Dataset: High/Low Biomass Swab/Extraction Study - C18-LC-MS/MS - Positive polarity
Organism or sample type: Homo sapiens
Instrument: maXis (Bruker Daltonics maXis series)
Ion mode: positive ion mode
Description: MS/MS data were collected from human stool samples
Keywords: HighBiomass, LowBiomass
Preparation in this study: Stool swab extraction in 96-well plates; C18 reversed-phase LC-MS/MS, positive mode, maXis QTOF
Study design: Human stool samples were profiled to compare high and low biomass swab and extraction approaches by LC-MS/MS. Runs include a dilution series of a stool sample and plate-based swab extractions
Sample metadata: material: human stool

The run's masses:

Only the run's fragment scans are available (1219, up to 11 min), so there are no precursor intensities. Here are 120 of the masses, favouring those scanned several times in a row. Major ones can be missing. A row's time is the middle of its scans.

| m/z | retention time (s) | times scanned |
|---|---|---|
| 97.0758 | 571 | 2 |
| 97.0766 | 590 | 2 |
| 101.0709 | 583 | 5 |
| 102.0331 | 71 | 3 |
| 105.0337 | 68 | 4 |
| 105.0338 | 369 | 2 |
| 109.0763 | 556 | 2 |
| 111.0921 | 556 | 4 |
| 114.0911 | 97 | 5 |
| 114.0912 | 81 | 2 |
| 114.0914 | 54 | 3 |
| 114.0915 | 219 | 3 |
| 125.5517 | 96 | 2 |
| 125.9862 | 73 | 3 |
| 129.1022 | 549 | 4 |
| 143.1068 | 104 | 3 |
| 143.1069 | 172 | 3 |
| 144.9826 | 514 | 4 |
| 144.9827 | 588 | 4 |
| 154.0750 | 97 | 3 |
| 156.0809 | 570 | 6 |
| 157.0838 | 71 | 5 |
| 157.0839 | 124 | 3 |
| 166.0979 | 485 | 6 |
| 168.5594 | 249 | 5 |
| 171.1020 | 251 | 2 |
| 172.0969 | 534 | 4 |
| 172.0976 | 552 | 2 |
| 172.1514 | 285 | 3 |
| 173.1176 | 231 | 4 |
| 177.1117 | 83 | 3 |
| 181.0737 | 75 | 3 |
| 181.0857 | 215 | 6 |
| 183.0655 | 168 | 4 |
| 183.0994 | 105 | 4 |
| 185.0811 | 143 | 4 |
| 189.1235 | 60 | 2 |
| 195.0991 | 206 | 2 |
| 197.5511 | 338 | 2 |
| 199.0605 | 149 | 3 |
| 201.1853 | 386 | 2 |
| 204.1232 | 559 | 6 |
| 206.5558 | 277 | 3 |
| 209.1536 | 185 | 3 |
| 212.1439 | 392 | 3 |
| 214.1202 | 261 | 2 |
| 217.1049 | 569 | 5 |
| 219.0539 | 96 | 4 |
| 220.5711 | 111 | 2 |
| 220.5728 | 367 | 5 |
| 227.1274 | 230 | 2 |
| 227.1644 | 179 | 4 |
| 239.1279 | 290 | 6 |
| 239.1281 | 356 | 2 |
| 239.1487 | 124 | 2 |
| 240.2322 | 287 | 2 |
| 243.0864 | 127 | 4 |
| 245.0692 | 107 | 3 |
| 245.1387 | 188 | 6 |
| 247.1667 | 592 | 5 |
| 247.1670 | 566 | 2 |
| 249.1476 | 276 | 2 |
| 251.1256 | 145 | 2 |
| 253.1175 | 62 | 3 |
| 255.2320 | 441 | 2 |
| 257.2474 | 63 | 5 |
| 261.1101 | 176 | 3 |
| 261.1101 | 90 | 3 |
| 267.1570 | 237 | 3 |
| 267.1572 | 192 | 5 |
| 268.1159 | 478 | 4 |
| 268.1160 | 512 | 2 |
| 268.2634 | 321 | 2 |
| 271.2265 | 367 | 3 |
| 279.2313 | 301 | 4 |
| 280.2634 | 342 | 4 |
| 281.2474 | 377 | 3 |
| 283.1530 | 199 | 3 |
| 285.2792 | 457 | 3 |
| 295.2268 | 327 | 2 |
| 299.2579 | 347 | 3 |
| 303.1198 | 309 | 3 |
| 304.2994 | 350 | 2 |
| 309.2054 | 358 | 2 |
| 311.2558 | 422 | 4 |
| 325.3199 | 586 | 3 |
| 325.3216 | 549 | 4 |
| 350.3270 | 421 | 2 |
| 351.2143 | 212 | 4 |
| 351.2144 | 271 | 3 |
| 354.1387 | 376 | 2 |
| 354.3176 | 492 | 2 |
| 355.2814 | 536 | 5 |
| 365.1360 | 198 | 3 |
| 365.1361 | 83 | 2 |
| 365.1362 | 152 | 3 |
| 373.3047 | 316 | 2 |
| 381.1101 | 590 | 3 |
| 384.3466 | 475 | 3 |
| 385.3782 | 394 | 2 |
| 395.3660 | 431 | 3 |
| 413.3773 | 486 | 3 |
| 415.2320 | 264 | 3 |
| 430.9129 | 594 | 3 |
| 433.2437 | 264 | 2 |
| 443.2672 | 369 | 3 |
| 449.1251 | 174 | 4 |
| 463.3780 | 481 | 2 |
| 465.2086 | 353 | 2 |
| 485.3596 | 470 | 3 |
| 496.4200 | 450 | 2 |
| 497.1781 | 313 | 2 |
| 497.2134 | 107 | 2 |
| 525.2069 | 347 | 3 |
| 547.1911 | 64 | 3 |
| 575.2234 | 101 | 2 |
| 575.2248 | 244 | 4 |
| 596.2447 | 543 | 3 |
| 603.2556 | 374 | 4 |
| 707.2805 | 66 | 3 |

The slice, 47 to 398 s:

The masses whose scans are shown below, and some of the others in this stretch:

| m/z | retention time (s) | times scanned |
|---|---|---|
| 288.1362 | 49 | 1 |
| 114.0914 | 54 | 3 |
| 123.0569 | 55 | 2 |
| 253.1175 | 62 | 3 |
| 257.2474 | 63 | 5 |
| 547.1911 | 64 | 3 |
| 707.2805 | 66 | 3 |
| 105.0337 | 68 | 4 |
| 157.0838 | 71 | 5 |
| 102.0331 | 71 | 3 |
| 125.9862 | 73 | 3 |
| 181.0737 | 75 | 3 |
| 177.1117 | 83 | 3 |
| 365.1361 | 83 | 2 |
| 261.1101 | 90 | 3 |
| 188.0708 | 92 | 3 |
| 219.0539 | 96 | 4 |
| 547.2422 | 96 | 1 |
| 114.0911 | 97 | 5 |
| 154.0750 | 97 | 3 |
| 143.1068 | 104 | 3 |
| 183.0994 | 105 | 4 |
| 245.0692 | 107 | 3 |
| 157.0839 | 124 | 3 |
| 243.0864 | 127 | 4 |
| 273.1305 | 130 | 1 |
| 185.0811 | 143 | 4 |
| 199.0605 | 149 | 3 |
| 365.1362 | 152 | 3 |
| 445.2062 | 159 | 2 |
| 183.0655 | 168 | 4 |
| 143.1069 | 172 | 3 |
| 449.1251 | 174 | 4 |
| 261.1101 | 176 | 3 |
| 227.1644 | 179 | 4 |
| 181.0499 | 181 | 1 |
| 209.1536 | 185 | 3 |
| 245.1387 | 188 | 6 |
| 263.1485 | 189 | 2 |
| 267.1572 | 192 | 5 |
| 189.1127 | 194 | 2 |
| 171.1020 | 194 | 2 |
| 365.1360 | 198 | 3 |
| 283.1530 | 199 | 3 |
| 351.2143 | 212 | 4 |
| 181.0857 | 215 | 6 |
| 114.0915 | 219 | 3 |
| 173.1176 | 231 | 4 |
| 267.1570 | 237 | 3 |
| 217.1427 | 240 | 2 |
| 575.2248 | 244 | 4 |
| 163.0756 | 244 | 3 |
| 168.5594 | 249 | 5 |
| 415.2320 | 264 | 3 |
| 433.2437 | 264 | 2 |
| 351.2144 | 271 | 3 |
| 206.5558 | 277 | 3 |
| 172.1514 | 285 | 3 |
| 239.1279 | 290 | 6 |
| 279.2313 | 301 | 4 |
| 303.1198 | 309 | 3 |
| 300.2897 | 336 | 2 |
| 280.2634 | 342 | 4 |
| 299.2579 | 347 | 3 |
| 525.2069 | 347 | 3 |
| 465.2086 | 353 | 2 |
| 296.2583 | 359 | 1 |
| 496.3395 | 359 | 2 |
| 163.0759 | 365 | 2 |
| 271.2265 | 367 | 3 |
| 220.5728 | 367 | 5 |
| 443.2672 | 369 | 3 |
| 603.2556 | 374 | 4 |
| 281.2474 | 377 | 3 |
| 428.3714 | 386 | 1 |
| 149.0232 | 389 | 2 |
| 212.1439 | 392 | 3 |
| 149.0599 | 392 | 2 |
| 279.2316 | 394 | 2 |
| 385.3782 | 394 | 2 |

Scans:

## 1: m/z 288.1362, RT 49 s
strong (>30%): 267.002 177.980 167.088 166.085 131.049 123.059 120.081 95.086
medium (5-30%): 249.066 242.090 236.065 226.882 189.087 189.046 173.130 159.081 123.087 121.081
By mass alone: 120.081 C8H10N+, 95.086 C7H11+. Possible markers: 120.081 (phenylalanine immonium).

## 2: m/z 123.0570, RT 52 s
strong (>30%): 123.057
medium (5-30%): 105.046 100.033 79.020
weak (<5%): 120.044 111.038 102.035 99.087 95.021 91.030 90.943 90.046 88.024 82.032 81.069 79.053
Losses from the precursor: H2O to 105.046, CH4O to 91.030.

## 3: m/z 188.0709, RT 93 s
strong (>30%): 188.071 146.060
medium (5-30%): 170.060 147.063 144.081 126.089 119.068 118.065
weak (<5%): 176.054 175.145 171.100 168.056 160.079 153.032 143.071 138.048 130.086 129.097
Composition C11H10NO2+; not identified further.
Peak formulas, by exact mass:
- 118.065 = C8H8N+ (loss of C3H2O2)
- 144.081 = C10H10N+ (loss of CO2)
- 146.060 = C9H8NO+ (loss of C2H2O)
- 170.060 = C11H8NO+ (loss of H2O)
- 188.071 = C11H10NO2+ (precursor)

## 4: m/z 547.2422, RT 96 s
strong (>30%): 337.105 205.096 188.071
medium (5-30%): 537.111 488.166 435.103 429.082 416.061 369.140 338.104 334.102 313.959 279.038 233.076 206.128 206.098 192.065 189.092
Losses from the precursor: C3H9N to 488.166.

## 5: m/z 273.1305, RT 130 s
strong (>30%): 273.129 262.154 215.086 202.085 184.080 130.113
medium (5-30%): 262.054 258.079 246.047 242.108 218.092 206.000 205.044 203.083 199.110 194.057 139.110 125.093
Not annotated.

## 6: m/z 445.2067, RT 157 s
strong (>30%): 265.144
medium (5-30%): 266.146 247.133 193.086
[M+H]+ of C21H32O10; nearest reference CC(C=CC1(O)C2(C)COC1(C)CC(OC1OC(CO)C(O)C(O)C1O)C2)=CC(=O)O, or a close isomer. Belongs to Prenol lipids.
Peak formulas, by exact mass:
- 193.086 = C11H13O3+
- 247.133 = C15H19O3+
- 265.144 = C15H21O4+

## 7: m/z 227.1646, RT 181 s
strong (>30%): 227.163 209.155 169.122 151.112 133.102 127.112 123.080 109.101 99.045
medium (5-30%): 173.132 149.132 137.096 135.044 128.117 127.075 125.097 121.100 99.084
Level 4: C13H23O3+.
Peak formulas, by exact mass:
- 99.045 = C5H7O2+
- 109.101 = C8H13+
- 121.100 = C9H13+
- 123.080 = C8H11O+
- 125.097 = C8H13O+
- 127.075 = C7H11O2+
- 127.112 = C8H15O+
- 133.102 = C10H13+
- 137.096 = C9H13O+ (loss of C4H10O2)
- 149.132 = C11H17+ (loss of C2H6O3)
- 151.112 = C10H15O+ (loss of C3H8O2)
- 169.122 = C10H17O2+ (loss of C3H6O)
- 173.132 = C13H17+ (loss of 3 H2O)
- 209.155 = C13H21O2+ (loss of H2O)
- 227.163 = C13H23O3+ (precursor)

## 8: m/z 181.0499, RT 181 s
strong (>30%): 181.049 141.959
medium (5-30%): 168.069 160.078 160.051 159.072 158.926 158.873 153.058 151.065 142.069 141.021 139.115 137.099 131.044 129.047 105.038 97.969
Ion formula probably C9H9O4+. This scan alone may not settle the call. Some main peaks are unassigned, so the spectrum may be mixed.

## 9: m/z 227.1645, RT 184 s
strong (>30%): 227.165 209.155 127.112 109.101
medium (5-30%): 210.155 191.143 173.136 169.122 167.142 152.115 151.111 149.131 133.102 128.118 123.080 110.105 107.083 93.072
Composition C13H23O3+; not identified further.
Peak formulas, by exact mass:
- 109.101 = C8H13+
- 123.080 = C8H11O+
- 127.112 = C8H15O+
- 133.102 = C10H13+
- 151.111 = C10H15O+ (loss of C3H8O2)
- 169.122 = C10H17O2+ (loss of C3H6O)
- 191.143 = C13H19O+ (loss of 2 H2O)
- 209.155 = C13H21O2+ (loss of H2O)
- 227.165 = C13H23O3+ (precursor)

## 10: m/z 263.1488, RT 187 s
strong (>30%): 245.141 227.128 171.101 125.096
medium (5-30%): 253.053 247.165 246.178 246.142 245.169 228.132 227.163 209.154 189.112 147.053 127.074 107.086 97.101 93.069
Ion C12H23O6+, likely [M+H]+ of C12H22O6; structure open. Class: Hydroxy acids and derivatives.
Peak formulas, by exact mass:
- 93.069 = C7H9+
- 97.101 = C7H13+
- 107.086 = C8H11+
- 125.096 = C8H13O+
- 171.101 = C9H15O3+ (loss of C3H8O3)
- 189.112 = C9H17O4+ (loss of C3H6O2)
- 227.128 = C12H19O4+ (loss of 2 H2O)
- 245.141 = C12H21O5+ (loss of H2O)

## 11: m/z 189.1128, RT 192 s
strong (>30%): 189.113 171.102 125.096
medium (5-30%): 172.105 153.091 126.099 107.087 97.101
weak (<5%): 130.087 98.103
Level 2: Azelaic acid | C9H16O4 | [M+H]+ | O=C(O)CCCCCCCC(=O)O. Belongs to Lipids and lipid-like molecules / Fatty Acyls.
Peak formulas, by exact mass:
- 97.101 = C7H13+ (loss of C2H4O4)
- 107.087 = C8H11+
- 125.096 = C8H13O+ (loss of CH2O2 + H2O)
- 153.091 = C9H13O2+ (loss of 2 H2O)
- 171.102 = C9H15O3+ (loss of H2O)
- 189.113 = C9H17O4+ (precursor)

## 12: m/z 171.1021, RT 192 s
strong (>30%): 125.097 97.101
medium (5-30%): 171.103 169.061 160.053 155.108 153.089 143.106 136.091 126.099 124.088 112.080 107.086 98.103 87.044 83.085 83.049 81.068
Comes out with scan 11, and the two masses fit one molecule, C9H16O4, as [M+H]+ there and [M+H-H2O]+ here. So this ion is probably C9H15O3+.
Peak formulas, by exact mass:
- 83.049 = C5H7O+ (loss of C4H8O2)
- 83.085 = C6H11+ (loss of C3H4O3)
- 87.044 = C4H7O2+ (loss of C5H8O)
- 97.101 = C7H13+ (loss of C2H2O3)
- 107.086 = C8H11+ (loss of CH2O2 + H2O)
- 125.097 = C8H13O+ (loss of CH2O2)
- 143.106 = C8H15O2+ (loss of CO)
- 171.103 = C9H15O3+ (precursor)

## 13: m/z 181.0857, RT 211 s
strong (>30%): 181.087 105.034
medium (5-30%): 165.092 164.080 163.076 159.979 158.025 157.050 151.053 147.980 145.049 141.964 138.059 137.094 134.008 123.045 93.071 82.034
Ion C10H13O3+, likely [M+H]+ of C10H12O3; structure open.
Peak formulas, by exact mass:
- 93.071 = C7H9+ (loss of C3H4O3)
- 105.034 = C7H5O+ (loss of C3H8O2)
- 123.045 = C7H7O2+ (loss of C3H6O)
- 163.076 = C10H11O2+ (loss of H2O)
- 181.087 = C10H13O3+ (precursor)
Possible structures for C10H12O3 [M+H]+ (probability):
- 2-hydroxypropyl benzoate, CC(O)COC(=O)c1ccccc1 (38%)
- 1-hydroxypropan-2-yl benzoate, CC(CO)OC(=O)c1ccccc1 (10%)
- not listed (52%)

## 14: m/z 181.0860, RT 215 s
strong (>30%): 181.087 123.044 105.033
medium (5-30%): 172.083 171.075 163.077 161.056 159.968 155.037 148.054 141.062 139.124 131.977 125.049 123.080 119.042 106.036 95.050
Ion C10H13O3+, likely [M+H]+ of C10H12O3; structure open.
Peak formulas, by exact mass:
- 95.050 = C6H7O+ (loss of C4H6O2)
- 105.033 = C7H5O+ (loss of C3H8O2)
- 123.044 = C7H7O2+ (loss of C3H6O)
- 123.080 = C8H11O+ (loss of C2H2O2)
- 163.077 = C10H11O2+ (loss of H2O)
- 181.087 = C10H13O3+ (precursor)
Possible structures for C10H12O3 [M+H]+ (probability):
- 2-hydroxypropyl benzoate, CC(O)COC(=O)c1ccccc1 (38%)
- 1-hydroxypropan-2-yl benzoate, CC(CO)OC(=O)c1ccccc1 (7%)
- not listed (55%)

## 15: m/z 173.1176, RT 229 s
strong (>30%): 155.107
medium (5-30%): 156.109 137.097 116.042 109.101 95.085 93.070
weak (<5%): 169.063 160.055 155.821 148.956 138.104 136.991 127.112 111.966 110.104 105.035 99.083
Ion C9H17O3+, likely [M+H]+ of C9H16O3; structure open.
Peak formulas, by exact mass:
- 93.070 = C7H9+
- 95.085 = C7H11+ (loss of C2H6O3)
- 109.101 = C8H13+ (loss of CH2O2 + H2O)
- 127.112 = C8H15O+ (loss of CH2O2)
- 137.097 = C9H13O+ (loss of 2 H2O)
- 155.107 = C9H15O2+ (loss of H2O)
Possible structures for C9H16O3 [M+H]+ (probability):
- 4-oxononanoic acid, CCCCCC(=O)CCC(=O)O (19%)
- 6-(2-hydroxybutyl)oxan-2-one, CCC(O)CC1CCCC(=O)O1 (6%)
- not listed (75%)

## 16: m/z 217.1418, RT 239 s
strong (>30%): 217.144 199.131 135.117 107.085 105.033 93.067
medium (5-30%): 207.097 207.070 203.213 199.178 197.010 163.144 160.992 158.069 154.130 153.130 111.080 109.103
Ion formula probably C11H21O4+. This scan alone may not settle the call. Some main peaks are unassigned, so the spectrum may be mixed.

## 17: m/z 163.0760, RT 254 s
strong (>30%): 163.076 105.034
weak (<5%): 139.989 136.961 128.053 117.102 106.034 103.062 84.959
Composition C10H11O2+; not identified further. May be an in-source fragment.
Peak formulas, by exact mass:
- 105.034 = C7H5O+ (loss of C3H6O)
- 163.076 = C10H11O2+ (precursor)

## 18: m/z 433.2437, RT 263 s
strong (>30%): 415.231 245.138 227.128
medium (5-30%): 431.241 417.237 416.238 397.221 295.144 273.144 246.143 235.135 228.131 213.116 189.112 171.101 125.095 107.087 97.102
Ion formula probably C21H37O9+.
Peak formulas, by exact mass:
- 97.102 = C7H13+
- 107.087 = C8H11+
- 125.095 = C8H13O+
- 171.101 = C9H15O3+
- 189.112 = C9H17O4+
- 227.128 = C12H19O4+
- 235.135 = C14H19O3+
- 245.138 = C12H21O5+
- 397.221 = C21H33O7+ (loss of 2 H2O)
- 415.231 = C21H35O8+ (loss of H2O)

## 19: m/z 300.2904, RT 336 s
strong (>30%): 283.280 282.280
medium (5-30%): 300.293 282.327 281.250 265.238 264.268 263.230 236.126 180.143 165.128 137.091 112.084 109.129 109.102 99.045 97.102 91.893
Composition C18H38NO2+; not identified further.
Peak formulas, by exact mass:
- 97.102 = C7H13+
- 99.045 = C5H7O2+
- 109.102 = C8H13+
- 165.128 = C11H17O+
- 264.268 = C18H34N+ (loss of 2 H2O)
- 282.280 = C18H36NO+ (loss of H2O)
- 300.293 = C18H38NO2+ (precursor)

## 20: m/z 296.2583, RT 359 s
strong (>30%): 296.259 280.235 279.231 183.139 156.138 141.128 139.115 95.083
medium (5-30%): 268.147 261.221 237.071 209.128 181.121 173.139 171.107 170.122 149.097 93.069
Composition C18H34NO2+; not identified further.

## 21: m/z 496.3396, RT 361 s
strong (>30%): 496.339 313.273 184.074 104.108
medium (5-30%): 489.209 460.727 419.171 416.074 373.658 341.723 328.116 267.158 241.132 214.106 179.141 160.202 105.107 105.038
[M+H]+ of LPC 16:0, C24H50NO7P (rule-based lipid annotation).
Peak formulas, by exact mass:
- 104.108 = C5H14NO+
- 184.074 = C5H15NO4P+
- 214.106 = C10H16NO4+
- 267.158 = C15H23O4+
- 313.273 = C19H37O3+
- 496.339 = C24H51NO7P+ (precursor)

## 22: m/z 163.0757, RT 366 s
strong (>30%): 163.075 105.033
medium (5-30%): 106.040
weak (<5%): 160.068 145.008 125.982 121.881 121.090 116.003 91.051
Ion C10H11O2+, likely [M+H]+ of C10H10O2; structure open.
Peak formulas, by exact mass:
- 105.033 = C7H5O+ (loss of C3H6O)
- 163.075 = C10H11O2+ (precursor)

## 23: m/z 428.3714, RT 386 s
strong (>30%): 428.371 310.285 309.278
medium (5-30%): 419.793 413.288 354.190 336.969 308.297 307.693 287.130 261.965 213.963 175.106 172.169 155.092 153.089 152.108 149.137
Ion formula probably C25H50NO4+. This scan alone may not settle the call.

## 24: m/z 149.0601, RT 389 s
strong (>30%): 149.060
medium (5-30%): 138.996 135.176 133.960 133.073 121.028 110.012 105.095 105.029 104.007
Ion C9H9O2+, likely [M+H]+ of C9H8O2; structure open.

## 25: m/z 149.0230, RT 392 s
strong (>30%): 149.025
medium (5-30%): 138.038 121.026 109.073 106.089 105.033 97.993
Composition C8H5O3+; not identified further. This scan alone may not settle the call.

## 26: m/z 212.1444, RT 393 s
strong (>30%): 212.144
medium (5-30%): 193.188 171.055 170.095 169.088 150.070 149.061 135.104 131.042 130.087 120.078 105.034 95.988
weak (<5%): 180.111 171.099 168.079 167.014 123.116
Ion formula probably C15H18N+.

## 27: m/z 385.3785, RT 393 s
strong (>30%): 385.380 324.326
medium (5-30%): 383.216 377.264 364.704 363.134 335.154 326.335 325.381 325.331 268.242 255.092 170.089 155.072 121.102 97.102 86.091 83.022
By mass alone: 121.102 C9H13+, 97.102 C7H13+. Tentative formulas, best first: C23H49N2O2+ 0.16.

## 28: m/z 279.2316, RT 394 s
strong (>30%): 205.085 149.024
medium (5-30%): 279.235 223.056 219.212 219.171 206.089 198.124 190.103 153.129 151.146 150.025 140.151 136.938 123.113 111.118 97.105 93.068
Composition C18H31O2+; not identified further. This scan alone may not settle the call. Some main peaks are unassigned, so the spectrum may be mixed.

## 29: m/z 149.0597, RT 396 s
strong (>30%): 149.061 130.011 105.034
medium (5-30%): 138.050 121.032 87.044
Ion C9H9O2+, likely [M+H]+ of C9H8O2; structure open.

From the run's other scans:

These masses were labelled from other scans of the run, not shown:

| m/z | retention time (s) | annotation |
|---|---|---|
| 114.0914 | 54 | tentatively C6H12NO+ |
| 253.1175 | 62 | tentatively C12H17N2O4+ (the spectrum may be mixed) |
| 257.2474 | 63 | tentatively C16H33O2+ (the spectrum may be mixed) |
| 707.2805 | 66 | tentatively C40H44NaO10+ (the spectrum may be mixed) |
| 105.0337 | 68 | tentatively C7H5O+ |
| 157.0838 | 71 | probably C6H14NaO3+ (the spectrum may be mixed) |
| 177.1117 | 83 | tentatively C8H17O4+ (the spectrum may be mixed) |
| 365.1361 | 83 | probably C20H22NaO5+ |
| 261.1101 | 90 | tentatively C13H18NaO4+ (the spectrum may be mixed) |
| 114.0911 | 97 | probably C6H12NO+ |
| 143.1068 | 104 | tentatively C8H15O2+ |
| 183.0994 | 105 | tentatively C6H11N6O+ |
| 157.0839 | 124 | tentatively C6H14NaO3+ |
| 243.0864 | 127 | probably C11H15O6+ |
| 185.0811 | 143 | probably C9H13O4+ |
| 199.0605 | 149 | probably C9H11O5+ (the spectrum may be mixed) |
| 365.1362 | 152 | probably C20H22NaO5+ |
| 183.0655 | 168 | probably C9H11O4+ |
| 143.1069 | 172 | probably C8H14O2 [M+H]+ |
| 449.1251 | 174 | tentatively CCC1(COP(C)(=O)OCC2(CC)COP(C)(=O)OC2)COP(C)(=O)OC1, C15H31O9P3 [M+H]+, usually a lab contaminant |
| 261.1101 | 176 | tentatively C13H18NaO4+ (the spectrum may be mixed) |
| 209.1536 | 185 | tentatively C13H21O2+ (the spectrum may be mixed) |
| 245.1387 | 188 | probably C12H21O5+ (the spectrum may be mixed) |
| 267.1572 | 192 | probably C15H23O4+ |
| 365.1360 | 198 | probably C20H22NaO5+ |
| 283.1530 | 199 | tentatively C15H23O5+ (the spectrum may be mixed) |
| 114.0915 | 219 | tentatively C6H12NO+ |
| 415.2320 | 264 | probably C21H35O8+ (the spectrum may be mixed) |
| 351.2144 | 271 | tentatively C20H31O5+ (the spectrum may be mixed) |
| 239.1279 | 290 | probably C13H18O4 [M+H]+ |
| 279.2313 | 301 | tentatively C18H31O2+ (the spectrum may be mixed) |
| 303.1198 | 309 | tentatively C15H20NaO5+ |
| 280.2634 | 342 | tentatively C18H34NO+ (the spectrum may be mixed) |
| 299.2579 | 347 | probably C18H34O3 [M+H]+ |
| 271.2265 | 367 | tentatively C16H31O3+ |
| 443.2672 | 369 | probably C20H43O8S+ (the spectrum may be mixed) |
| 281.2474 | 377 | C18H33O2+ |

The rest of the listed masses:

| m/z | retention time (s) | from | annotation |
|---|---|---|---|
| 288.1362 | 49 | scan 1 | not assigned |
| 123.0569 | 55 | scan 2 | not assigned |
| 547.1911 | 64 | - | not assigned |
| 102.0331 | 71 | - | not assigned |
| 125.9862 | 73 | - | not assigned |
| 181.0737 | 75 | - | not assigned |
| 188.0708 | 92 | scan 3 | C11H10NO2+ |
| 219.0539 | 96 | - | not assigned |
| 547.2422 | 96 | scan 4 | not assigned |
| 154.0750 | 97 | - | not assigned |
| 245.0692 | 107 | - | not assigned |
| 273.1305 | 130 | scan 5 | not assigned |
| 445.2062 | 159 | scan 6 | tentatively CC(C=CC1(O)C2(C)COC1(C)CC(OC1OC(CO)C(O)C(O)C1O)C2)=CC(=O)O or an isomer, C21H32O10 [M+H]+ |
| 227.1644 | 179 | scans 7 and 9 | C13H23O3+ |
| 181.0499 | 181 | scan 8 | tentatively C9H9O4+ (the spectrum may be mixed) |
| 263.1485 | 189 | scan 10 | probably C12H22O6 [M+H]+ |
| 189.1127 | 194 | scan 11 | putatively Azelaic acid, C9H16O4 [M+H]+ |
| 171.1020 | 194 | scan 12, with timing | probably [M+H-H2O]+ of the molecule that gives 189.1127 (putatively Azelaic acid) |
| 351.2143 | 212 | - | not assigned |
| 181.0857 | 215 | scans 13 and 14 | probably C10H12O3 [M+H]+ |
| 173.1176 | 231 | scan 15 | probably C9H16O3 [M+H]+ |
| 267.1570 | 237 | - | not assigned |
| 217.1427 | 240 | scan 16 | tentatively C11H21O4+ (the spectrum may be mixed) |
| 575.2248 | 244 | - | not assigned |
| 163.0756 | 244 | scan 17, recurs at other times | C10H11O2+ (perhaps background, or a peak's tail) |
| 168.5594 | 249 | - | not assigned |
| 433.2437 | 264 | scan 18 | tentatively C21H37O9+ |
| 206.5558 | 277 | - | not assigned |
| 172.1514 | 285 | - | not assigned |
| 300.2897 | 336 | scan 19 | C18H38NO2+ |
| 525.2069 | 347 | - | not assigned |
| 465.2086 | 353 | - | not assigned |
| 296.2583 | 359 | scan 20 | probably C18H34NO2+ |
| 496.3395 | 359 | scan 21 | LPC 16:0, C24H50NO7P [M+H]+ |
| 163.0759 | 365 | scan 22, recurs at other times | probably C10H10O2 [M+H]+ (perhaps background, or a peak's tail) |
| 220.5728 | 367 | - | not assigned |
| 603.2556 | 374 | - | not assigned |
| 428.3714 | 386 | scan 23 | tentatively C25H50NO4+ |
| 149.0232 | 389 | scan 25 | probably C8H5O3+ |
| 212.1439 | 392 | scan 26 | tentatively C15H18N+ |
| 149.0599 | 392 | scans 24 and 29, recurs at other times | probably C9H8O2 [M+H]+ (perhaps background, or a peak's tail) |
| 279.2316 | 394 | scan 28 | probably C18H31O2+ (the spectrum may be mixed) |
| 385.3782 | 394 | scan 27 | not assigned |

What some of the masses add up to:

- At 194 s, 2 masses probably come from one molecule, putatively Azelaic acid (C9H16O4): 189.1127 [M+H]+ and 171.1020 [M+H-H2O]+.